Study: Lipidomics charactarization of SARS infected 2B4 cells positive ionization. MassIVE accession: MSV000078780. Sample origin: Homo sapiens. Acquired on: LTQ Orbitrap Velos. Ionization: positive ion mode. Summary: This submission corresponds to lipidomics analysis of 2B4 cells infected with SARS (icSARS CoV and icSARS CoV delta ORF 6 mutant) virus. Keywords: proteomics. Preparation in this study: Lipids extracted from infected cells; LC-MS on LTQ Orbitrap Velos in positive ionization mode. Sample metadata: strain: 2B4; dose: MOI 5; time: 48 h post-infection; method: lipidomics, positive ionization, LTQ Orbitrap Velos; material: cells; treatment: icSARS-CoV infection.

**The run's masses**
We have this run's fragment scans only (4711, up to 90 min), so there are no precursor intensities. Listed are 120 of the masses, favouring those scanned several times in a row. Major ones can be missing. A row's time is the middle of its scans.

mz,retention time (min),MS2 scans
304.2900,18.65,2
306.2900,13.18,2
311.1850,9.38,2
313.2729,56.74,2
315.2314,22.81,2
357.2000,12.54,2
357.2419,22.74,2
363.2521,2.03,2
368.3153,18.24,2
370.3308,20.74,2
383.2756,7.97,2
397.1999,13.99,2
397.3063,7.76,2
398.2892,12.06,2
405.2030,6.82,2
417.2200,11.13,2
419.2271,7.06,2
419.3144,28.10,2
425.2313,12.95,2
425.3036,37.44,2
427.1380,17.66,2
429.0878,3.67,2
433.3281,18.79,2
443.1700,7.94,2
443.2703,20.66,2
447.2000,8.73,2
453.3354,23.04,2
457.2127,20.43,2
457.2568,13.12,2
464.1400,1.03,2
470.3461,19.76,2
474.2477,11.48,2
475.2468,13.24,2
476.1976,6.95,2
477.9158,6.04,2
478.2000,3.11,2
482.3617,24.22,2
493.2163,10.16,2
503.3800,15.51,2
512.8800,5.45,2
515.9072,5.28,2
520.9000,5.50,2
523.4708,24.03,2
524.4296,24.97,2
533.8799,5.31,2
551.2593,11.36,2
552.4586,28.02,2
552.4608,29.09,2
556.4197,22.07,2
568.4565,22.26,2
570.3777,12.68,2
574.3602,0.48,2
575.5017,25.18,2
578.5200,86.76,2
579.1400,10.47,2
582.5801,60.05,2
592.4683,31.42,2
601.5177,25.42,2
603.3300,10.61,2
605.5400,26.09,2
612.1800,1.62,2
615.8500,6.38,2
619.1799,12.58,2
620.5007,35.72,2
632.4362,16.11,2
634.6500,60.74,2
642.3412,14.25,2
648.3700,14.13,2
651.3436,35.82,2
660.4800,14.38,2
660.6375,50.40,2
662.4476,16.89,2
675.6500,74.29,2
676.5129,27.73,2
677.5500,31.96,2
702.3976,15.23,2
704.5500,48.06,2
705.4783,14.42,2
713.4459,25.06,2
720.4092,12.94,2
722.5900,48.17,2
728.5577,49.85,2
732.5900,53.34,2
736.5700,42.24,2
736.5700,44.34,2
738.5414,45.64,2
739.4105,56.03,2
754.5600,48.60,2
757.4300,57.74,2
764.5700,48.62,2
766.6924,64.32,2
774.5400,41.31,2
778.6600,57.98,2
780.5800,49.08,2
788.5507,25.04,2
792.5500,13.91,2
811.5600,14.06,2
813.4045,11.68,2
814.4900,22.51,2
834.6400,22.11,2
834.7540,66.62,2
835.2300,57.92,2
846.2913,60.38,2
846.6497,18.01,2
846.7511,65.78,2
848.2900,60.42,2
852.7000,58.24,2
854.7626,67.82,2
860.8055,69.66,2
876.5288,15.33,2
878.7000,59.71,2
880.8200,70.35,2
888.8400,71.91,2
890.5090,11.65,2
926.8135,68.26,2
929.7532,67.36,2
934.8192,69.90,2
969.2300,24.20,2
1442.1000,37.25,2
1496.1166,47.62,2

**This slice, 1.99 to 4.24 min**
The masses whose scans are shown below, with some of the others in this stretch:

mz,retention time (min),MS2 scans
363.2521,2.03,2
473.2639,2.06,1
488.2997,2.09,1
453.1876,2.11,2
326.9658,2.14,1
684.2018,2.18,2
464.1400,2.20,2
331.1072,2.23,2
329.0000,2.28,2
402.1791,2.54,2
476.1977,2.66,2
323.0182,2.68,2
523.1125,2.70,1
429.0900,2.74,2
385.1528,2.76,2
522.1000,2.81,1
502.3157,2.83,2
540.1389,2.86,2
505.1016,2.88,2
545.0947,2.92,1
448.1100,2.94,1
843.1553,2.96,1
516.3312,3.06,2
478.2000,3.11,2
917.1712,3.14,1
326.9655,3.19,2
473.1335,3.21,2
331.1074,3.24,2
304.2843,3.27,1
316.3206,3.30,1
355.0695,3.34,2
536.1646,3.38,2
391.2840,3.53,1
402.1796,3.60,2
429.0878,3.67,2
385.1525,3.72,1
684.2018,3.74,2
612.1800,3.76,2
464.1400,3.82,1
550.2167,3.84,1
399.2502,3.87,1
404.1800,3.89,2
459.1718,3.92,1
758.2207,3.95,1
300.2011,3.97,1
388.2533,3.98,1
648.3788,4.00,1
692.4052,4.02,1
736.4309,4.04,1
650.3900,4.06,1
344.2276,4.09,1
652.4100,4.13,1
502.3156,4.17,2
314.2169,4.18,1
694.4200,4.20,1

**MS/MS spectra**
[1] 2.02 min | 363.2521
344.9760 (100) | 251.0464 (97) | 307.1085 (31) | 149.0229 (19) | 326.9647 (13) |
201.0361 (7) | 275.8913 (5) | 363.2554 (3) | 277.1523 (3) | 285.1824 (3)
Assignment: Tentative composition C22H35O4+. Some main peaks are unassigned, so the spectrum may be mixed.

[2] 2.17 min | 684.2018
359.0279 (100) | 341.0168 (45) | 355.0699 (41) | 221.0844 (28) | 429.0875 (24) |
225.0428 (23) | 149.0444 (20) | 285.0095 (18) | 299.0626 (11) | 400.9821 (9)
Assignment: Reads as siloxane background ion. Estimated probability 0.95.

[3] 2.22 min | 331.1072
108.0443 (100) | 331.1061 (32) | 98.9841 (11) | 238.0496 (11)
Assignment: Likely formula C20H14N2O3 ([M+H]+, ion C20H15N2O3+). Estimated probability 0.92.
Peaks:
  108.0443 C6H6NO+
  238.0496 C14H8NO3+ (C6H7N lost)
  331.1061 precursor

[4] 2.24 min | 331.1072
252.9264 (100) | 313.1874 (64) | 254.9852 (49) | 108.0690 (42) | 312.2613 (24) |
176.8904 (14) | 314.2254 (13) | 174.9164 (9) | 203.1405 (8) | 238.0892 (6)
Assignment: Tentative composition C20H15N2O3+. A better scan would help confirm this. Some main peaks are unassigned, so the spectrum may be mixed.

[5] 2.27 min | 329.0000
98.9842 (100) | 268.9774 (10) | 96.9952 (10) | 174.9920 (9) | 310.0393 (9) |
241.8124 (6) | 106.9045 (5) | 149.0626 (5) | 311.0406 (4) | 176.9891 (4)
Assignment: [M+K]+ of C10H14N2O4S2; a weak lead is sultiame, NS(=O)(=O)c1ccc(N2CCCCS2(=O)=O)cc1 or something close to it. Estimated probability 0.50.
Possible structures for C10H14N2O4S2 [M+K]+ (probability):
  sultiame, NS(=O)(=O)c1ccc(N2CCCCS2(=O)=O)cc1: 0.43
  other: 0.57
Peaks:
  96.9952 CH5O3S+
  98.9842 C2H4KO2+
  149.0626 C6H13O2S+ (C4HKN2O2S lost)

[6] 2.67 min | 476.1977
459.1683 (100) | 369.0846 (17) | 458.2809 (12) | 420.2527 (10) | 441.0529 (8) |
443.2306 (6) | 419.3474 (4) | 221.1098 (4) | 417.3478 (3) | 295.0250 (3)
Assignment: Candidate ion formulas, none certain: C30H26N3O3+ 0.12.

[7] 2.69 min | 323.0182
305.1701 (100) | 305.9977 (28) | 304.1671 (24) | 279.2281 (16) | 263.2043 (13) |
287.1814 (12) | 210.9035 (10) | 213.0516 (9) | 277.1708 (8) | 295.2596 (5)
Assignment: Tentative composition C9H13N2O7P2+. A better scan would help confirm this. Some main peaks are unassigned, so the spectrum may be mixed.

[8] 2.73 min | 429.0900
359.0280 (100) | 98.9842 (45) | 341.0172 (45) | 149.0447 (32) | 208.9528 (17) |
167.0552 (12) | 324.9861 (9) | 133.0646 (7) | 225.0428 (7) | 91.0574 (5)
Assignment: Reads as siloxane background ion. Estimated probability 0.95.

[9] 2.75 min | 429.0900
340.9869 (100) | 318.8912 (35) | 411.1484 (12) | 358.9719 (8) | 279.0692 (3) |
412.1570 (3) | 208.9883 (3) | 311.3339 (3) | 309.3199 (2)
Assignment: Reads as inorganic or metal-containing ion. Estimated probability 0.80.

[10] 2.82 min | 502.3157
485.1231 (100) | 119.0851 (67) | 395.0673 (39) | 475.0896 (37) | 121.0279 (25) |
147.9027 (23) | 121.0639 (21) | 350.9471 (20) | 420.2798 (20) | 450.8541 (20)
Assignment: Tentative composition C29H44NO6+. A better scan would help confirm this.

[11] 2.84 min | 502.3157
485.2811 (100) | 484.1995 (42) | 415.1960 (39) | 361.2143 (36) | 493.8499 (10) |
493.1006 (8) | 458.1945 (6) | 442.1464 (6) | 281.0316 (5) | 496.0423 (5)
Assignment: Tentative composition C29H44NO6+. A better scan would help confirm this.

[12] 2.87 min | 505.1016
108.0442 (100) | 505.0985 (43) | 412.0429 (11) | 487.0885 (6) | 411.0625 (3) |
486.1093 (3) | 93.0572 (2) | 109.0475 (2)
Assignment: By mass alone: 108.0442 C6H6NO+.

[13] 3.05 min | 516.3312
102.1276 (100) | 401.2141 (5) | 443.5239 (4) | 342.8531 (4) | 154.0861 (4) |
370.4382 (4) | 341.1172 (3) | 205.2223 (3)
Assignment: By mass alone: 102.1276 C6H16N+. Candidate ion formulas, none certain: C30H46NO6+ 0.44.

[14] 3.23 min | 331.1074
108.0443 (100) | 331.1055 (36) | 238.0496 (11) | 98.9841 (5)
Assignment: Likely formula C20H14N2O3 ([M+H]+, ion C20H15N2O3+). Estimated probability 0.92.
Peaks:
  108.0443 C6H6NO+
  238.0496 C14H8NO3+ (C6H7N lost)
  331.1055 precursor

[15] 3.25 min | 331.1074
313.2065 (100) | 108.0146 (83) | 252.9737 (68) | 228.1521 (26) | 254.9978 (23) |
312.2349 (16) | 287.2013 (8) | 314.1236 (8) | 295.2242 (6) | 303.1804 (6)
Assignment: Tentative composition C20H15N2O3+. A better scan would help confirm this. Some main peaks are unassigned, so the spectrum may be mixed.

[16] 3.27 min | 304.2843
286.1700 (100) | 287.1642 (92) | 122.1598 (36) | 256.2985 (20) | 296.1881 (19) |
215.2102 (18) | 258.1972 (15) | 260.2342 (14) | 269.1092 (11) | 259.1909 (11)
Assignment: Composition C17H38NO3+; not identified further. A better scan would help confirm this. Some main peaks are unassigned, so the spectrum may be mixed.

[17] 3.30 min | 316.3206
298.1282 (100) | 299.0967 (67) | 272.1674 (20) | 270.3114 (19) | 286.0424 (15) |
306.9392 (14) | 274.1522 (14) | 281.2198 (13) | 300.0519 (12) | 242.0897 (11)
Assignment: Tentative composition C19H42NO2+. Some main peaks are unassigned, so the spectrum may be mixed.

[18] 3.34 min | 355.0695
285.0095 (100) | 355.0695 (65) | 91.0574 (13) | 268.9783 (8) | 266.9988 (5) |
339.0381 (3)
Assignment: Reads as siloxane background ion. Estimated probability 0.95.

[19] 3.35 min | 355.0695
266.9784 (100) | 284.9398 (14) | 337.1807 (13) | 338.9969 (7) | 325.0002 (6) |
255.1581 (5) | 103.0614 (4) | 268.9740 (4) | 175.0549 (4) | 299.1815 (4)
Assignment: Reads as siloxane background ion. A better scan would help confirm this. Estimated probability 0.93.

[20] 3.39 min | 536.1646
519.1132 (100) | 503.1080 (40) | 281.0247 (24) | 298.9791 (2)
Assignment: Reads as siloxane background ion. A better scan would help confirm this. Estimated probability 0.93.

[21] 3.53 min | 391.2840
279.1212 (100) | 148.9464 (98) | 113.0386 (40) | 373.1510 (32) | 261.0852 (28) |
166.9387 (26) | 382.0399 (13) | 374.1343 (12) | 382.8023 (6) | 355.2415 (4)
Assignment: Tentative composition C24H39O4+. A better scan would help confirm this. Some main peaks are unassigned, so the spectrum may be mixed.

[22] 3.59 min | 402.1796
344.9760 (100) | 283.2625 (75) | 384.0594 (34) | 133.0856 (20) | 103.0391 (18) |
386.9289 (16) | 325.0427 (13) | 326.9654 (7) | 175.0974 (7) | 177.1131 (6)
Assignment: By mass alone: 133.0856 C6H13O3+, 103.0391 C4H7O3+.

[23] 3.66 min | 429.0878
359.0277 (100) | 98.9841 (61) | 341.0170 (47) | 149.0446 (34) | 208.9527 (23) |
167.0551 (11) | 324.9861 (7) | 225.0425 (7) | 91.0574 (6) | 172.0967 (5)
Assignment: Reads as siloxane background ion. Estimated probability 0.95.

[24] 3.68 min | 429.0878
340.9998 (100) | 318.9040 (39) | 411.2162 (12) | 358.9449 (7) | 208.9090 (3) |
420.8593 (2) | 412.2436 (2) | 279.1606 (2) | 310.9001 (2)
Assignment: Reads as siloxane background ion. A better scan would help confirm this. Estimated probability 0.93.

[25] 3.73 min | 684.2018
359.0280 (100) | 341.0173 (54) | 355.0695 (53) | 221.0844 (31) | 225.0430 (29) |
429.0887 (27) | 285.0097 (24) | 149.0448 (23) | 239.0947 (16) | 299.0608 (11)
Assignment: Reads as siloxane background ion. Estimated probability 0.95.

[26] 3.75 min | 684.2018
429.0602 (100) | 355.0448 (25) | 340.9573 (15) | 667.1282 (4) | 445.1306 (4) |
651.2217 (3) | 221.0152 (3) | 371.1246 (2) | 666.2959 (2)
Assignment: Reads as siloxane background ion. A better scan would help confirm this. Estimated probability 0.93.

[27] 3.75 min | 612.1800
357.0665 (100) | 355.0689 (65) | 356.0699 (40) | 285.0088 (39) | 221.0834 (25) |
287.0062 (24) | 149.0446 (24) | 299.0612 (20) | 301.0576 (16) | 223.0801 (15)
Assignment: Reads as siloxane background ion. A better scan would help confirm this. Estimated probability 0.90.

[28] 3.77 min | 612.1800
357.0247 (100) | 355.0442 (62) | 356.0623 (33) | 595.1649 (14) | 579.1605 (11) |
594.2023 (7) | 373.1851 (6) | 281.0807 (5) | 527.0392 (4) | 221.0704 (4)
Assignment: Reads as siloxane background ion. A better scan would help confirm this. Estimated probability 0.89.

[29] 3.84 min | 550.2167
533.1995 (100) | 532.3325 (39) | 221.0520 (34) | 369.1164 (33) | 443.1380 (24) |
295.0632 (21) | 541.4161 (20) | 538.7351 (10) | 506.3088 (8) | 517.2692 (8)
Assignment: Reads as siloxane background ion. A better scan would help confirm this. Estimated probability 0.93.

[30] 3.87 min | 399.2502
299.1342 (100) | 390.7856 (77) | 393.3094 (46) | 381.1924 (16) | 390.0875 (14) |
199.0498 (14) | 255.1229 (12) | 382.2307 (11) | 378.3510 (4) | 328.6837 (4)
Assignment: Composition C18H40O7P+; not identified further. A better scan would help confirm this. Some main peaks are unassigned, so the spectrum may be mixed.

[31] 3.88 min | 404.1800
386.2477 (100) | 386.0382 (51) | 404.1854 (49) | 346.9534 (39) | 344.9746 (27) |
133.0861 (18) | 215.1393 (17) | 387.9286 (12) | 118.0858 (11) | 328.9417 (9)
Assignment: By mass alone: 133.0861 C6H13O3+, 118.0858 C5H12NO2+.

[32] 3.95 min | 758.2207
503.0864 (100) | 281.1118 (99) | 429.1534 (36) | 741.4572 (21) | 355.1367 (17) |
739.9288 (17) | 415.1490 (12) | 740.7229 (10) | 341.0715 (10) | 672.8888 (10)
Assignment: Reads as siloxane background ion. A better scan would help confirm this. Estimated probability 0.93.

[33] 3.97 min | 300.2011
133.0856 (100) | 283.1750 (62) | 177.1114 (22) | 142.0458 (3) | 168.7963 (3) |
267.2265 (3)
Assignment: C12H26O7, seen as [M+NH4]+; assigned to Hexaethylene glycol, OCCOCCOCCOCCOCCOCCO. Estimated probability 0.98. Likely class: Organooxygen compounds.
Possible structures for C12H26O7 [M+NH4]+ (probability):
  Hexaethylene glycol, OCCOCCOCCOCCOCCOCCO: 0.98
  other: 0.02
Peaks:
  133.0856 C6H13O3+
  283.1750 C12H27O7+ (NH3 lost)

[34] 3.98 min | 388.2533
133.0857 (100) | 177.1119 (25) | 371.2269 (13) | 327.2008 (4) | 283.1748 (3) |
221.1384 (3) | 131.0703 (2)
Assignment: C16H34O9, seen as [M+NH4]+; assigned to Octaethylene glycol, OCCOCCOCCOCCOCCOCCOCCOCCO. Estimated probability 0.92. Likely class: Organooxygen compounds.
Possible structures for C16H34O9 [M+NH4]+ (probability):
  Octaethylene glycol, OCCOCCOCCOCCOCCOCCOCCOCCO: 0.92
  other: 0.08
Peaks:
  133.0857 C6H13O3+
  177.1119 C8H17O4+
  371.2269 C16H35O9+ (NH3 lost)

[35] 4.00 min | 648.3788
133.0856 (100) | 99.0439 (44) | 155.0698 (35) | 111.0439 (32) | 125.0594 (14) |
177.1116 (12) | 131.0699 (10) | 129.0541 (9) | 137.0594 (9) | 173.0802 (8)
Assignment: Likely formula C28H54O15 ([M+NH4]+, ion C28H58NO15+). Estimated probability 0.76.
Peaks:
  99.0439 C5H7O2+
  111.0439 C6H7O2+
  125.0594 C7H9O2+
  129.0541 C6H9O3+
  131.0699 C6H11O3+
  133.0856 C6H13O3+
  137.0594 C8H9O2+
  155.0698 C8H11O3+
  173.0802 C8H13O4+
  177.1116 C8H17O4+

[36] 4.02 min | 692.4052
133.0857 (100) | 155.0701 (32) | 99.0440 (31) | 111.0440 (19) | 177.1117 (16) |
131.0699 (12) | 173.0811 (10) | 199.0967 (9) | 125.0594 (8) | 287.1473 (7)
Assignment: Tentative composition C30H62NO16+. Estimated probability 0.52.
Peaks:
  99.0440 C5H7O2+
  111.0440 C6H7O2+
  125.0594 C7H9O2+
  131.0699 C6H11O3+
  133.0857 C6H13O3+
  155.0701 C8H11O3+
  173.0811 C8H13O4+
  177.1117 C8H17O4+
  199.0967 C10H15O4+
  287.1473 C14H23O6+

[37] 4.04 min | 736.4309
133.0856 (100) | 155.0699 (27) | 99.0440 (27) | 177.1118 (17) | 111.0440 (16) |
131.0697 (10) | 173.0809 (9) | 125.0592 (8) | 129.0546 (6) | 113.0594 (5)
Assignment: Tentative composition C32H66NO17+. Estimated probability 0.57.
Peaks:
  99.0440 C5H7O2+
  111.0440 C6H7O2+
  113.0594 C6H9O2+
  125.0592 C7H9O2+
  129.0546 C6H9O3+
  131.0697 C6H11O3+
  133.0856 C6H13O3+
  155.0699 C8H11O3+
  173.0809 C8H13O4+
  177.1118 C8H17O4+

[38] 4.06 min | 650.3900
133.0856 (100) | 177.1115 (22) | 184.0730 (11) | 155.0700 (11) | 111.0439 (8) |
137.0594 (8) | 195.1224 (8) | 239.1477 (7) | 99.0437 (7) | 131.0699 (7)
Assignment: By mass alone: 155.0700 C8H11O3+, 133.0856 C6H13O3+, 131.0699 C6H11O3+, 111.0439 C6H7O2+. Candidate ion formulas, none certain: C35H56NO10+ 0.26.

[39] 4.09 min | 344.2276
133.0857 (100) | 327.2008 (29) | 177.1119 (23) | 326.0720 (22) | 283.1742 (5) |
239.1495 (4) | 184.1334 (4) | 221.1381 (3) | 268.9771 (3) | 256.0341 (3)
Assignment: C14H30O8, seen as [M+NH4]+; assigned to heptaethylene glycol, OCCOCCOCCOCCOCCOCCOCCO. Estimated probability 0.96. Likely class: Organooxygen compounds.
Possible structures for C14H30O8 [M+NH4]+ (probability):
  heptaethylene glycol, OCCOCCOCCOCCOCCOCCOCCO: 0.96
  other: 0.04
Peaks:
  133.0857 C6H13O3+
  177.1119 C8H17O4+
  184.1334 C10H18NO2+
  239.1495 C10H23O6+ (C4H11NO2 lost)
  283.1742 C12H27O7+ (C2H7NO lost)
  327.2008 C14H31O8+ (NH3 lost)

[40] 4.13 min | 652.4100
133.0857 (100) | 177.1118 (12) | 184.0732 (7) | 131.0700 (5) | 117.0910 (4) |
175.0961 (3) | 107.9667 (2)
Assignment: [M+NH4]+ of C28H58O15; best candidate, uncertain: HO-PEG14-OH, OCCOCCOCCOCCOCCOCCOCCOCCOCCOCCOCCOCCOCCOCCO. Estimated probability 0.61. Likely class: Organooxygen compounds.
Possible structures for C28H58O15 [M+NH4]+ (probability):
  HO-PEG14-OH, OCCOCCOCCOCCOCCOCCOCCOCCOCCOCCOCCOCCOCCOCCO: 0.61
  other: 0.39
Peaks:
  131.0700 C6H11O3+
  133.0857 C6H13O3+
  177.1118 C8H17O4+

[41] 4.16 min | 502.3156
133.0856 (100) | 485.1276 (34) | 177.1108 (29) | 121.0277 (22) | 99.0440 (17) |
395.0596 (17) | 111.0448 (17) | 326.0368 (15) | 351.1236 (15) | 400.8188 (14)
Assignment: By mass alone: 133.0856 C6H13O3+, 99.0440 C5H7O2+.

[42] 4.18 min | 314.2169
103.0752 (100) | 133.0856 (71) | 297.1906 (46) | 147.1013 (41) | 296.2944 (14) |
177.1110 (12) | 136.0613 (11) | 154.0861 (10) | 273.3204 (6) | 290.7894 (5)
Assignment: Neutral losses: NH3 to 297.1906. By mass alone: 103.0752 C5H11O2+.

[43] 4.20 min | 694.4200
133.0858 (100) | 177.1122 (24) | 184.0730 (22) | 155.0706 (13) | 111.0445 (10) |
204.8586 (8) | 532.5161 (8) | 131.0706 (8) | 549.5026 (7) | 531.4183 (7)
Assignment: By mass alone: 155.0706 C8H11O3+, 133.0858 C6H13O3+, 131.0706 C6H11O3+, 111.0445 C6H7O2+.

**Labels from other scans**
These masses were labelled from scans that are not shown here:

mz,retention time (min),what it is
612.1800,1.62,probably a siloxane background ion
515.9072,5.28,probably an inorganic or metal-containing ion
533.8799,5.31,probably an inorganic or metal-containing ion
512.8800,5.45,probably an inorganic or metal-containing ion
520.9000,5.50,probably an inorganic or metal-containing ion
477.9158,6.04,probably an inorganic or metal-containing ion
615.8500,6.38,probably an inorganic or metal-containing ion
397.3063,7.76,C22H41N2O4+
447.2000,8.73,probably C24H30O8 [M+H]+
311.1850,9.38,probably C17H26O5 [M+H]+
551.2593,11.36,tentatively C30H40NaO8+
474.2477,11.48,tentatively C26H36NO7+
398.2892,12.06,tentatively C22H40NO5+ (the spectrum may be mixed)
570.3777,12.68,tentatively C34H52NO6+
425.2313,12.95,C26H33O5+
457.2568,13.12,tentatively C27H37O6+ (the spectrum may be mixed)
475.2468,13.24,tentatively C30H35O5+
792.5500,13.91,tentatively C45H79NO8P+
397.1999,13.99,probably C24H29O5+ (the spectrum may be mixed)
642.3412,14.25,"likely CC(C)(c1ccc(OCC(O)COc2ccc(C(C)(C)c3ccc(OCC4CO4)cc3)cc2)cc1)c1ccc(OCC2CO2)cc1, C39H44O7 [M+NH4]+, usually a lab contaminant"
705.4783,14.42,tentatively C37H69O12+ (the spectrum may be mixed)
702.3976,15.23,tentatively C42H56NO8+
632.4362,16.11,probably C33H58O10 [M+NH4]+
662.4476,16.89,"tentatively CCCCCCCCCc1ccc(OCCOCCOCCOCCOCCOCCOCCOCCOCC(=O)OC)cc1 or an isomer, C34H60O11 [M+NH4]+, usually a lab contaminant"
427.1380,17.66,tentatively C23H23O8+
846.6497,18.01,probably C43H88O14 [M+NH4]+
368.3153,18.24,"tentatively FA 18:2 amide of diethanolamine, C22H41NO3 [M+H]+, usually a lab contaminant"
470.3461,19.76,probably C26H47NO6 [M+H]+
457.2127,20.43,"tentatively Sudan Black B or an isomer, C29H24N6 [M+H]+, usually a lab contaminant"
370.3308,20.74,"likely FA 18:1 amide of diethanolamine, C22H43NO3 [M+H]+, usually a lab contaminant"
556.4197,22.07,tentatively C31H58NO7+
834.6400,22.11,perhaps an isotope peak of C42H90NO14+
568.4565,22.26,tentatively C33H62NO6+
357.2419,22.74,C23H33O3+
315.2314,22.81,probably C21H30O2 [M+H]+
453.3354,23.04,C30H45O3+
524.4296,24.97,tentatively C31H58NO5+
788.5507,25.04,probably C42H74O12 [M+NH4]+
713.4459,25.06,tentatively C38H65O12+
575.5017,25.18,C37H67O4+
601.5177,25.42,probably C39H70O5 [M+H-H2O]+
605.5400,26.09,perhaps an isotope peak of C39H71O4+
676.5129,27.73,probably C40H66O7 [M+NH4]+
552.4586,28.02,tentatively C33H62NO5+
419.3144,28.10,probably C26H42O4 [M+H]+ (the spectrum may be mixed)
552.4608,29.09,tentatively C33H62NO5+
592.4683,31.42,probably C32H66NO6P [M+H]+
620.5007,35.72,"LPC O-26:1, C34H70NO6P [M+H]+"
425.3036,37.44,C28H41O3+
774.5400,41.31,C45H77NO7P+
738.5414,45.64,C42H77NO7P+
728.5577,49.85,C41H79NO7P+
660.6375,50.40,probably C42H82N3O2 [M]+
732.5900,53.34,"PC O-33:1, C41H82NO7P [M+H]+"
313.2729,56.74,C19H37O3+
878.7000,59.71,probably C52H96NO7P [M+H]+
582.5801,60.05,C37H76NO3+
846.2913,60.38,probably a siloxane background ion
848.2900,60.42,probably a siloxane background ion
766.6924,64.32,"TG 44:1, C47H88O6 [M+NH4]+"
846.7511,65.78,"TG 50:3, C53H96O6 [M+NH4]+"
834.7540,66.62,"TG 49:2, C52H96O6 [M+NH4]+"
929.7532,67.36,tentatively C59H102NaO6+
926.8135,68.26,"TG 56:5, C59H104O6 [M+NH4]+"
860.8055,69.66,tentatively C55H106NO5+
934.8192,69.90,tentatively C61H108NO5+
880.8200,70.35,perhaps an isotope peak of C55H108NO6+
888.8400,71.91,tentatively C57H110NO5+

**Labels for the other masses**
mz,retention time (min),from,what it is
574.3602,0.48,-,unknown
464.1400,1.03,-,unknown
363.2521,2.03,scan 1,tentatively C22H35O4+ (the spectrum may be mixed)
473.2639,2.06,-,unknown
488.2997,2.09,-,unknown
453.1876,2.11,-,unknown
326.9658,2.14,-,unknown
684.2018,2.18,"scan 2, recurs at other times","probably a siloxane background ion (perhaps background, or a peak's tail)"
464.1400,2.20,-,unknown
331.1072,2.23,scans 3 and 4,probably C20H14N2O3 [M+H]+
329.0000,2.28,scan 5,"tentatively sultiame or an isomer, C10H14N2O4S2 [M+K]+"
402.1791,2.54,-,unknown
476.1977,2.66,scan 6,unknown
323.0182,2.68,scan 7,tentatively C9H13N2O7P2+ (the spectrum may be mixed)
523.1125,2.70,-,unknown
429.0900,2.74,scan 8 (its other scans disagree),probably a siloxane background ion
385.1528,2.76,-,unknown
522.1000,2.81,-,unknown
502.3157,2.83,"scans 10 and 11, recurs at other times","tentatively C29H44NO6+ (perhaps background, or a peak's tail)"
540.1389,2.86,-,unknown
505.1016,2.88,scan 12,unknown
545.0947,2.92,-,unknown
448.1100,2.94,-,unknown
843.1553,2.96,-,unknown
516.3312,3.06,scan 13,unknown
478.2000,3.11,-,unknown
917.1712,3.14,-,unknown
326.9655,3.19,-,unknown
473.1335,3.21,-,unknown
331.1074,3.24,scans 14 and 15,probably C20H14N2O3 [M+H]+
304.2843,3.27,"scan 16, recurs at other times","probably C17H38NO3+ (the spectrum may be mixed) (perhaps background, or a peak's tail)"
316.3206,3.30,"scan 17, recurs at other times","tentatively C19H42NO2+ (the spectrum may be mixed) (perhaps background, or a peak's tail)"
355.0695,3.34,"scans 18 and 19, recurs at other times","probably a siloxane background ion (perhaps background, or a peak's tail)"
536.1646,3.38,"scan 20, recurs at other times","probably a siloxane background ion (perhaps background, or a peak's tail)"
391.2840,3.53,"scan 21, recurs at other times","tentatively C24H39O4+ (the spectrum may be mixed) (perhaps background, or a peak's tail)"
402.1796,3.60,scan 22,unknown
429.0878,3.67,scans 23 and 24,probably a siloxane background ion
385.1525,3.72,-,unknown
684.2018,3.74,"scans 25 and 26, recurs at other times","probably a siloxane background ion (perhaps background, or a peak's tail)"
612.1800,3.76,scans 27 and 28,probably a siloxane background ion
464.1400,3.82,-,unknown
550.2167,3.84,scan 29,probably a siloxane background ion
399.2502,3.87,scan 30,probably C18H40O7P+ (the spectrum may be mixed)
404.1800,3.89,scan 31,unknown
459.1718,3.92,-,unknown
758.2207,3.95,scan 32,probably a siloxane background ion
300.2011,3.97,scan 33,"Hexaethylene glycol, C12H26O7 [M+NH4]+, usually a lab contaminant"
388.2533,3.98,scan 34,"Octaethylene glycol, C16H34O9 [M+NH4]+, usually a lab contaminant"
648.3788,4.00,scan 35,probably C28H54O15 [M+NH4]+
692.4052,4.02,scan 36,tentatively C30H62NO16+
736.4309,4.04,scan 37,tentatively C32H66NO17+
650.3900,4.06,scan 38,unknown
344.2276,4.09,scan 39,"heptaethylene glycol, C14H30O8 [M+NH4]+, usually a lab contaminant"
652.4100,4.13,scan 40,"tentatively HO-PEG14-OH, C28H58O15 [M+NH4]+, usually a lab contaminant"
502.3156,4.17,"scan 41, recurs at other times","unknown (perhaps background, or a peak's tail)"
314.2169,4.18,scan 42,unknown
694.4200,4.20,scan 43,unknown
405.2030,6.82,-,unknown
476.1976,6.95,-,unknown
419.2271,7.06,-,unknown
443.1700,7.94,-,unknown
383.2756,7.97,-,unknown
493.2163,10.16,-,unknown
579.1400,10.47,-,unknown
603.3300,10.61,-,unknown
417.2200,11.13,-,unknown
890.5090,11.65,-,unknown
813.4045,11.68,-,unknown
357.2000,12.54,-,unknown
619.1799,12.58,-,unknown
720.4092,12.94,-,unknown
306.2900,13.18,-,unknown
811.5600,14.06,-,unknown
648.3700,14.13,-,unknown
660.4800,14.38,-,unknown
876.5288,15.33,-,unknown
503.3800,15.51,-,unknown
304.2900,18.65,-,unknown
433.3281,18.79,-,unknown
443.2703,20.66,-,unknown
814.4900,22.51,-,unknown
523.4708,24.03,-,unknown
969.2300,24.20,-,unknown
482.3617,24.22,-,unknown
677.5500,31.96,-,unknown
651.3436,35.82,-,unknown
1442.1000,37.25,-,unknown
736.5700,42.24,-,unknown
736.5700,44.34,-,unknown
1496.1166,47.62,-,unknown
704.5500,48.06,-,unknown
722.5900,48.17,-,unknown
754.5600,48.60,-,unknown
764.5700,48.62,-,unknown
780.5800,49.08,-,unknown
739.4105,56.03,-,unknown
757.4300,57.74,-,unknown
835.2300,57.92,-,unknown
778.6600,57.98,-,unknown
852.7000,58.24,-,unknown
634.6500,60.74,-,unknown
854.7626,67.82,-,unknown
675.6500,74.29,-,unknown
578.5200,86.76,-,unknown